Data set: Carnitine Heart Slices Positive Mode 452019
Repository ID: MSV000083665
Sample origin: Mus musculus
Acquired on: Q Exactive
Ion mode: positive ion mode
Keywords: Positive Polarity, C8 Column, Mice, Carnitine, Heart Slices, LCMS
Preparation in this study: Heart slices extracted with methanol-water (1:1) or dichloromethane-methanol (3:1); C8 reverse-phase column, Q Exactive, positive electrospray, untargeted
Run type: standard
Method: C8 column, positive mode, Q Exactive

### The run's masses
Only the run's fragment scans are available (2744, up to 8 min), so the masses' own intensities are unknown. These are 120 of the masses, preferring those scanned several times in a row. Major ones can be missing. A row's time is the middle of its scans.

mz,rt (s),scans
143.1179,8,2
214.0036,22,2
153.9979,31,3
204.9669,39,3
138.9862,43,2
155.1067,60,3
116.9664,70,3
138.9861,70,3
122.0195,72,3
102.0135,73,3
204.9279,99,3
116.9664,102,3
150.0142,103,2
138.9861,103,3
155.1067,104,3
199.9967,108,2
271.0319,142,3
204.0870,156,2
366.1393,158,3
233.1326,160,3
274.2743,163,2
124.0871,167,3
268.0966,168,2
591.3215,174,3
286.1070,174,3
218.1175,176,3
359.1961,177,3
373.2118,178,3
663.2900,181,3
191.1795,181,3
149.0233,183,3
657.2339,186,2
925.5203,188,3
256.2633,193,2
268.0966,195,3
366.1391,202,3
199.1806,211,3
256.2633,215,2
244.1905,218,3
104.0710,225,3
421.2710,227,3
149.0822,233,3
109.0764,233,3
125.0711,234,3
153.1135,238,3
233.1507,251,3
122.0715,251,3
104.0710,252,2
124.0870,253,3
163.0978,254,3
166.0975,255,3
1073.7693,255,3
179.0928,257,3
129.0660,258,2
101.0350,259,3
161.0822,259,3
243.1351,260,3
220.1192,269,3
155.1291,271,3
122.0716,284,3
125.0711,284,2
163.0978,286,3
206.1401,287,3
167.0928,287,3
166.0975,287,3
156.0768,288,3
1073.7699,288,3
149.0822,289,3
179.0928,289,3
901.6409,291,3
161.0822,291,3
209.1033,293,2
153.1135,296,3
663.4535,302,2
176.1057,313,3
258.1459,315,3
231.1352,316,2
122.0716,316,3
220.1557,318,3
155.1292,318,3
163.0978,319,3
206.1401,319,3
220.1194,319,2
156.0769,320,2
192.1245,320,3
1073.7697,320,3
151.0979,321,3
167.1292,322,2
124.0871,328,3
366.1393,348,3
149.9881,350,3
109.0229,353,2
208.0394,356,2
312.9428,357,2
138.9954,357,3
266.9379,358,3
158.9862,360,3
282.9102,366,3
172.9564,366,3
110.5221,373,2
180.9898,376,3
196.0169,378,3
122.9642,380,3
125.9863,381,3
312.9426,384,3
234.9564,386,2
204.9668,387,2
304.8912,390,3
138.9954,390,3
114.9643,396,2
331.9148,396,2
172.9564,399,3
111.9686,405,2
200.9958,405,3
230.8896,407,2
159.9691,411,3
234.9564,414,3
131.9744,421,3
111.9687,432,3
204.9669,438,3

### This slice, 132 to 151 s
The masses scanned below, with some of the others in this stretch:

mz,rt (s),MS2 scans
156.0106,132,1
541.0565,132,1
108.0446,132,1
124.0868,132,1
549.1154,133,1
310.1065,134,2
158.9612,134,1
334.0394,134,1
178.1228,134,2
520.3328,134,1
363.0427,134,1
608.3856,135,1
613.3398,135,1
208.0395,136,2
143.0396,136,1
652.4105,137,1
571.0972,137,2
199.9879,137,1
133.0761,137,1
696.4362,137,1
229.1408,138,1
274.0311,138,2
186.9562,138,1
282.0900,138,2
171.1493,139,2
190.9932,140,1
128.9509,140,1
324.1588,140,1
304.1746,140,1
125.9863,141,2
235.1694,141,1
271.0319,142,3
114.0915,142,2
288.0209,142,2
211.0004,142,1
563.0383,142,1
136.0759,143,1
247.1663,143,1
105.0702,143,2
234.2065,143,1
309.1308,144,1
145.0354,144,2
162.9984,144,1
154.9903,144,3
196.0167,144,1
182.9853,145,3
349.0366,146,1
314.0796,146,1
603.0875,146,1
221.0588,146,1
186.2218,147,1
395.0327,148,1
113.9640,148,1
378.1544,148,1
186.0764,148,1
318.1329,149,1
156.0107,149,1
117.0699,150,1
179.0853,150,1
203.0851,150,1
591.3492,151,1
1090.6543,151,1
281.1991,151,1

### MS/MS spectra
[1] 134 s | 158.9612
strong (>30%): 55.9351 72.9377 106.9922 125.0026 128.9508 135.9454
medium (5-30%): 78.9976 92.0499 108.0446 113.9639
Reads as inorganic or metal-containing ion. (p = 0.80)

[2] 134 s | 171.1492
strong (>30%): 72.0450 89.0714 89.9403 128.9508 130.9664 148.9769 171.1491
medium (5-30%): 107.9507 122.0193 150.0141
Best ion formula, uncertain: C9H19N2O+. A better scan would help confirm this. Much of the strong signal is not assigned to this ion.

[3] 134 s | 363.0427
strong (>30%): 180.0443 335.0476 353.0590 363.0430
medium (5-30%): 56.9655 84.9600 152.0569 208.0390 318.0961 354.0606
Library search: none. No confident formula. Mass differences fit CO to 335.0476.

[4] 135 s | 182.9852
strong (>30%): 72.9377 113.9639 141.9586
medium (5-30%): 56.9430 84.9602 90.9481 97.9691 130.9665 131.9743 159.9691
Reads as inorganic or metal-containing ion. (p = 0.80)

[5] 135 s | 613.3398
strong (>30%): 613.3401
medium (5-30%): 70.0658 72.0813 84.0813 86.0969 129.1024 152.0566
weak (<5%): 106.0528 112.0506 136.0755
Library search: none. No confident formula. Fragments with one fitting formula: 136.0755 C8H10NO+, 129.1024 C6H13N2O+, 112.0506 C4H6N3O+, 86.0969 C5H12N+, 84.0813 C5H10N+, 72.0813 C4H10N+.

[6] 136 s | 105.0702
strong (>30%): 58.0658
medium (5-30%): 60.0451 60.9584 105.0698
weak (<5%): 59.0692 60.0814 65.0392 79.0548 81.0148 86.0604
The ion is C8H9+. A better scan would help confirm this. Much of the strong signal is not assigned to this ion.

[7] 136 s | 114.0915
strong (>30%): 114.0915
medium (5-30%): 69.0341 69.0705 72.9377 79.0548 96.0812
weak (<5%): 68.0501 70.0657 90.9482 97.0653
C6H12NO+; most likely C6H11NO as [M+H]+. No structure assigned. (p = 0.71).
Structure candidates, most likely first:
  Caprolactam, OC1=NCCCCC1 as [M+H]+ 38%
  Aminocaproic acid, NCCCCCC(=O)O as [M+H-H2O]+ 15%
  something else 47%
Assigned peaks:
  68.0501: C4H6N+
  69.0341: C4H5O+
  69.0705: C5H9+
  70.0657: C4H8N+
  79.0548: C6H7+
  96.0812: C6H10N+
  97.0653: C6H9O+
  114.0915: precursor

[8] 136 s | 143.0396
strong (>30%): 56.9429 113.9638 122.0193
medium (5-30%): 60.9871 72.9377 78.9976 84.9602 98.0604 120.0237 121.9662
Reads as inorganic or metal-containing ion. A better scan would help confirm this. (p = 0.78)

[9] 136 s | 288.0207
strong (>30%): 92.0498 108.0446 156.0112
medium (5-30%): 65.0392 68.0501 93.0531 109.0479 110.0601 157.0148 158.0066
[M+H]+ of C10H10ClN3O3S; best candidate, uncertain: Cc1onc(NS(=O)(=O)c2ccc(N)cc2)c1Cl. (p = 0.67).
Structure candidates for C10H10ClN3O3S [M+H]+, most likely first:
  Cc1onc(NS(=O)(=O)c2ccc(N)cc2)c1Cl 67%
  something else 33%
Assigned peaks:
  65.0392: C5H5+
  68.0501: C4H6N+
  92.0498: C6H6N+
  108.0446: C6H6NO+
  110.0601: C6H8NO+
  156.0112: C6H6NO2S+

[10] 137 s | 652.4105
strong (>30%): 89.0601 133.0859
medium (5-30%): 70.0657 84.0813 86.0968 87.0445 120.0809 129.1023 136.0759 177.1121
[M+NH4]+ of C28H58O15, probably HO-PEG14-OH, OCCOCCOCCOCCOCCOCCOCCOCCOCCOCCOCCOCCOCCOCCO. (p = 0.80). Class: Organooxygen compounds.
Structure candidates for C28H58O15 [M+NH4]+, most likely first:
  HO-PEG14-OH, OCCOCCOCCOCCOCCOCCOCCOCCOCCOCCOCCOCCOCCOCCO 80%
  something else 20%
Assigned peaks:
  87.0445: C4H7O2+
  89.0601: C4H9O2+ (*CCOCCO)
  133.0859: C6H13O3+ (*CCOCCOCCO)
  177.1121: C8H17O4+ (*CCOCCOCCOCCO)

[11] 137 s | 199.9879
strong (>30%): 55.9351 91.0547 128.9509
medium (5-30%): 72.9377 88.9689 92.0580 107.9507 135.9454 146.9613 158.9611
Probably not a sample metabolite as such: iron adduct ion, FeC5H8N2O3+. (p = 0.96)

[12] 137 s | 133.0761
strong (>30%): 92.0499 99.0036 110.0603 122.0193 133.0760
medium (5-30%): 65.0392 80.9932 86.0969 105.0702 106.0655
Best ion formula, uncertain: C8H9N2+. The call may need more than this one scan. Much of the strong signal is not assigned to this ion.

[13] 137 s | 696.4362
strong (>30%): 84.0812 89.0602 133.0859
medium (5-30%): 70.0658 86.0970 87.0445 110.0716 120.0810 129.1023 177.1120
Best ion formula, uncertain: C30H66NO16+. (p = 0.67).
Assigned peaks:
  87.0445: C4H7O2+
  89.0602: C4H9O2+
  133.0859: C6H13O3+
  177.1120: C8H17O4+

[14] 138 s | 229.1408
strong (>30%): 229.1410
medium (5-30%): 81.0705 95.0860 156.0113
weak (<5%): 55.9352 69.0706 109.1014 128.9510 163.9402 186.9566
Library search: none. No confident formula.

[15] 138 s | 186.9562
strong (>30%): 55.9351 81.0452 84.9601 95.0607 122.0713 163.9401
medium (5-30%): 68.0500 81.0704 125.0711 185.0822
Reads as inorganic or metal-containing ion. A better scan would help confirm this. (p = 0.78)

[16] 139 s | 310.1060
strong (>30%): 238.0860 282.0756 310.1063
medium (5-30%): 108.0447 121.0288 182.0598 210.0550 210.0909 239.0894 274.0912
Best ion formula, uncertain: C18H16NO4+. (p = 0.58).
Assigned peaks:
  108.0447: C6H6NO+
  121.0288: C7H5O2+
  182.0598: C12H8NO+
  210.0550: C13H8NO2+
  210.0909: C14H12NO+
  238.0860: C15H12NO2+
  282.0756: C16H12NO4+
  310.1063: precursor

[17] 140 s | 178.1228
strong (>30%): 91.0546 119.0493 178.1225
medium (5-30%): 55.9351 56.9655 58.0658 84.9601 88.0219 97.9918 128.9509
C11H16NO+; most likely C11H15NO as [M+H]+. No structure assigned. (p = 0.83).
Assigned peaks:
  58.0658: C3H8N+
  91.0546: C7H7+
  119.0493: C8H7O+
  178.1225: precursor

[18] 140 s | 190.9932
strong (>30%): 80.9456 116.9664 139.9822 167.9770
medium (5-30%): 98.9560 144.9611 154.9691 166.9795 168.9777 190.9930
Reads as inorganic or metal-containing ion. (p = 0.80)

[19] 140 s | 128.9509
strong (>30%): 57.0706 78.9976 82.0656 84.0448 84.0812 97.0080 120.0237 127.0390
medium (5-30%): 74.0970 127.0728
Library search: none. No confident formula.

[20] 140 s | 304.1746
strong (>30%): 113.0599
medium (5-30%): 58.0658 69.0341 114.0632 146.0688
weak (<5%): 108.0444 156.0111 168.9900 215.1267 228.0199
[M+NH4]+ of C14H22O6, probably C=C(C)C(=O)OCCOCCOCCOC(=O)C(=C)C. (p = 0.72). Class: Carboxylic acids and derivatives.
Structure candidates for C14H22O6 [M+NH4]+, most likely first:
  C=C(C)C(=O)OCCOCCOCCOC(=O)C(=C)C 72%
  something else 28%
Assigned peaks:
  69.0341: C4H5O+ (*C(=O)C(=C)C)
  113.0599: C6H9O2+ (*CCOC(=O)C(=C)C)

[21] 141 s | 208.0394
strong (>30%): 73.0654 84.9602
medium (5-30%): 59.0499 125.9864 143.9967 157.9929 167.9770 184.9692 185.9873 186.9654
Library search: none. No confident formula.

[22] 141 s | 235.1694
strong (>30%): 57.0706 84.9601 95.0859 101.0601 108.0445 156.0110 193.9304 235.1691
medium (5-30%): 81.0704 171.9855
C15H23O2+; most likely C15H22O2 as [M+H]+. No structure assigned.

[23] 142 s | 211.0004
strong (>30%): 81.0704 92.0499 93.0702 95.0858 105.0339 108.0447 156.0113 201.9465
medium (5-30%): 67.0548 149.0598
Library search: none. No confident formula.

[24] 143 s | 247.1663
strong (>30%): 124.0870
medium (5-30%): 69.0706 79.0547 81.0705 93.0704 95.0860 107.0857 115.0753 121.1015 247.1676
Best ion formula, uncertain: C12H19N6+. (p = 0.87).
Assigned peaks:
  69.0706: C5H9+
  79.0547: C6H7+
  81.0705: C6H9+
  93.0704: C7H9+
  95.0860: C7H11+
  107.0857: C8H11+
  124.0870: C6H10N3+
  247.1676: precursor

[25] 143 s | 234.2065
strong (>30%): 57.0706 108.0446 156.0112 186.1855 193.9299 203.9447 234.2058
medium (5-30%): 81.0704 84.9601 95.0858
Best ion formula, uncertain: C12H28NO3+. Another ion of the same compound would help confirm this.

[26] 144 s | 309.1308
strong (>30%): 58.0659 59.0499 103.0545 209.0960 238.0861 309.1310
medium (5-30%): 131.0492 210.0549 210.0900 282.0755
The ion is C14H22NaO6+. Another ion of the same compound would help confirm this.

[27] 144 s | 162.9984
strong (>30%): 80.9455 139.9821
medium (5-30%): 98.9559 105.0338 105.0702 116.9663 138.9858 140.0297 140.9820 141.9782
Reads as inorganic or metal-containing ion. A better scan would help confirm this. (p = 0.78)

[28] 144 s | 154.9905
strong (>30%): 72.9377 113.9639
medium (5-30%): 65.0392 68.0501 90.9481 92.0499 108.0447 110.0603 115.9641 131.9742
Probably not a sample metabolite as such: iron adduct ion, FeC4H7N2O+. A better scan would help confirm this. (p = 0.92)

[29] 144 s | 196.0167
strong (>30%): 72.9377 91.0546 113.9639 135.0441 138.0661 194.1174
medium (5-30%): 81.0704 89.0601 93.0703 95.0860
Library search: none. No confident formula. Fragments with one fitting formula: 91.0546 C7H7+.

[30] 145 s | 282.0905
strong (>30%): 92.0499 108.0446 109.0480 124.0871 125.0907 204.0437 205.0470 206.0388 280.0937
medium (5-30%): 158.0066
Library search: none. No confident formula. Mass differences fit C6H6 to 204.0437. Fragments with one fitting formula: 124.0871 C6H10N3+, 108.0446 C6H6NO+, 92.0499 C6H6N+.

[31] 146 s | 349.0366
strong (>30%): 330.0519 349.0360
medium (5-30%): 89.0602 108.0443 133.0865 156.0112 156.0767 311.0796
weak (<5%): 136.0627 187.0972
Best ion formula, uncertain: C12H14KN4O4S+. A better scan would help confirm this. (p = 0.87).
Assigned peaks:
  89.0602: C4H9O2+
  108.0443: C6H6NO+
  136.0627: C7H8N2O+•
  156.0112: C6H6NO2S+
  156.0767: C6H10N3O2+
  187.0972: C10H11N4+
  349.0360: precursor

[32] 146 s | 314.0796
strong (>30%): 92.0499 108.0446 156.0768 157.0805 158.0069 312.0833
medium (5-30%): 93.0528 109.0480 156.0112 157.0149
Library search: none. No confident formula. Fragments with one fitting formula: 156.0768 C6H10N3O2+, 108.0446 C6H6NO+, 92.0499 C6H6N+.

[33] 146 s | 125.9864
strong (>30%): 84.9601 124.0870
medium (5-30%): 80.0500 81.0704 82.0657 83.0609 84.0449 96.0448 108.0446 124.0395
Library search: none. No confident formula.

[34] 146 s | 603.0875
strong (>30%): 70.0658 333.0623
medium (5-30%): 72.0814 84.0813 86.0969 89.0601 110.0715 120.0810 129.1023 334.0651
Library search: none. No confident formula. Fragments with one fitting formula: 129.1023 C6H13N2O+, 120.0810 C8H10N+, 110.0715 C5H8N3+, 89.0601 C4H9O2+, 86.0969 C5H12N+, 84.0813 C5H10N+.

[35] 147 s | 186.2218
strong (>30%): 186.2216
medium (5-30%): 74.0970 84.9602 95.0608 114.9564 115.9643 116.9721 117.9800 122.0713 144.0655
Best ion formula, uncertain: C12H28N+. A better scan would help confirm this. Much of the strong signal is not assigned to this ion.

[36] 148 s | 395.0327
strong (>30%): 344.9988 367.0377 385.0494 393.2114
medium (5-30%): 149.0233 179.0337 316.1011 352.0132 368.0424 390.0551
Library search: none. No confident formula. Mass differences fit CO to 367.0377.

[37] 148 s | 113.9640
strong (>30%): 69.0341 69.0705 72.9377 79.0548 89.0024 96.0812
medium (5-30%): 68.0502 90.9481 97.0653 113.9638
Probably not a sample metabolite as such: iron adduct ion, FeC2H4NO+. A better scan would help confirm this. (p = 0.94)

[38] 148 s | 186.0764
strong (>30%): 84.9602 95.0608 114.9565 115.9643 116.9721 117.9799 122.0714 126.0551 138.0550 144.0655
Best ion formula, uncertain: C8H12NO4+. Another ion of the same compound would help confirm this. Much of the strong signal is not assigned to this ion.

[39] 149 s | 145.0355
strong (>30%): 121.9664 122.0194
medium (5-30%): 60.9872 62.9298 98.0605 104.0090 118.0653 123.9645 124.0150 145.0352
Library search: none. No confident formula.

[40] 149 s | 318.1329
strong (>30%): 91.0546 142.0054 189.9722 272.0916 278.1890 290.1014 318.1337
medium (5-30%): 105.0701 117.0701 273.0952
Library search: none. No confident formula. Mass differences fit C2H4 to 290.1014, C2H6O to 272.0916. Fragments with one fitting formula: 117.0701 C9H9+, 105.0701 C8H9+, 91.0546 C7H7+.

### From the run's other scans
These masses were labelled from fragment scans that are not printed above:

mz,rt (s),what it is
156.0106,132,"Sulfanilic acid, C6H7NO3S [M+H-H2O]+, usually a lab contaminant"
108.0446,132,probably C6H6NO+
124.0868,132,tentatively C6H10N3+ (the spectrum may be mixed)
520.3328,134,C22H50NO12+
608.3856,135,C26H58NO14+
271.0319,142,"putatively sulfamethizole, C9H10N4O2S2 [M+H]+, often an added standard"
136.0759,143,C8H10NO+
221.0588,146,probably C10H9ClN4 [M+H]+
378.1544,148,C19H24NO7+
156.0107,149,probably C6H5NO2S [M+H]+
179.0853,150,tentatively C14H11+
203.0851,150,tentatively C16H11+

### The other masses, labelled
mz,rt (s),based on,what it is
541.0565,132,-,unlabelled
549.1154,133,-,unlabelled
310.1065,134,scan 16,tentatively C18H16NO4+
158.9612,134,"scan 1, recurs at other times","probably an inorganic or metal-containing ion (perhaps background, or a peak's tail)"
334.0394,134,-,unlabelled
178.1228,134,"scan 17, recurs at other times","probably C11H15NO [M+H]+ (perhaps background, or a peak's tail)"
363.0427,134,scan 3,unlabelled
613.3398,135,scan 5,unlabelled
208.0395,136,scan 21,unlabelled
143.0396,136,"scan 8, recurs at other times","probably an inorganic or metal-containing ion (perhaps background, or a peak's tail)"
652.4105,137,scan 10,"likely HO-PEG14-OH, C28H58O15 [M+NH4]+, usually a lab contaminant"
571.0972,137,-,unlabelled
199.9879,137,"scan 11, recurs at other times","probably an iron adduct ion (perhaps background, or a peak's tail)"
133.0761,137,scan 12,tentatively C8H9N2+ (the spectrum may be mixed)
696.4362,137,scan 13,tentatively C30H66NO16+
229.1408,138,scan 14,unlabelled
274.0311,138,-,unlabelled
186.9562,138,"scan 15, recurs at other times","probably an inorganic or metal-containing ion (perhaps background, or a peak's tail)"
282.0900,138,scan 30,unlabelled
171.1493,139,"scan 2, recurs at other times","tentatively C9H19N2O+ (the spectrum may be mixed) (perhaps background, or a peak's tail)"
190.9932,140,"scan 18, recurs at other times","probably an inorganic or metal-containing ion (perhaps background, or a peak's tail)"
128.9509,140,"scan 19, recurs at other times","unlabelled (perhaps background, or a peak's tail)"
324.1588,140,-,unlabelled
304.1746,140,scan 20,"likely C=C(C)C(=O)OCCOCCOCCOC(=O)C(=C)C, C14H22O6 [M+NH4]+, usually a lab contaminant"
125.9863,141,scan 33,unlabelled
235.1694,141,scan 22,probably C15H22O2 [M+H]+
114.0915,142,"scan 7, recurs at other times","probably C6H11NO [M+H]+ (perhaps background, or a peak's tail)"
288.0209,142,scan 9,"tentatively Cc1onc(NS(=O)(=O)c2ccc(N)cc2)c1Cl, C10H10ClN3O3S [M+H]+, often an added standard"
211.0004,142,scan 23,unlabelled
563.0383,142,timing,"probably [2M+Na]+ of the molecule that gives 271.0319 (putatively sulfamethizole), often an added standard"
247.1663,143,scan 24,tentatively C12H19N6+
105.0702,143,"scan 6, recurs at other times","probably C8H9+ (the spectrum may be mixed) (perhaps background, or a peak's tail)"
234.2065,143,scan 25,tentatively C12H28NO3+
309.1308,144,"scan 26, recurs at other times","probably C14H22NaO6+ (perhaps background, or a peak's tail)"
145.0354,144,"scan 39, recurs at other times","unlabelled (perhaps background, or a peak's tail)"
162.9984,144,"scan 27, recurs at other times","probably an inorganic or metal-containing ion (perhaps background, or a peak's tail)"
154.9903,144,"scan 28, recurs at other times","probably an iron adduct ion (perhaps background, or a peak's tail)"
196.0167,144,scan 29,unlabelled
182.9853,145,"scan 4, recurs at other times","probably an inorganic or metal-containing ion (perhaps background, or a peak's tail)"
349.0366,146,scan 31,tentatively C12H14KN4O4S+
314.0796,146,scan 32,unlabelled
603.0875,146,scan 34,unlabelled
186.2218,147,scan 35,tentatively C12H28N+ (the spectrum may be mixed)
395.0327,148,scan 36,unlabelled
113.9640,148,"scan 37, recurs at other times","probably an iron adduct ion (perhaps background, or a peak's tail)"
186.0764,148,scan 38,tentatively C8H12NO4+ (the spectrum may be mixed)
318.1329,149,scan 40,unlabelled
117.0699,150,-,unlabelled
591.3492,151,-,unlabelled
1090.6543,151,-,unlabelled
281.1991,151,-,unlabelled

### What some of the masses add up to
- At 142 s, 2 masses probably come from one molecule, putatively sulfamethizole (C9H10N4O2S2), often an added standard: 271.0319 [M+H]+ and 563.0383 [2M+Na]+.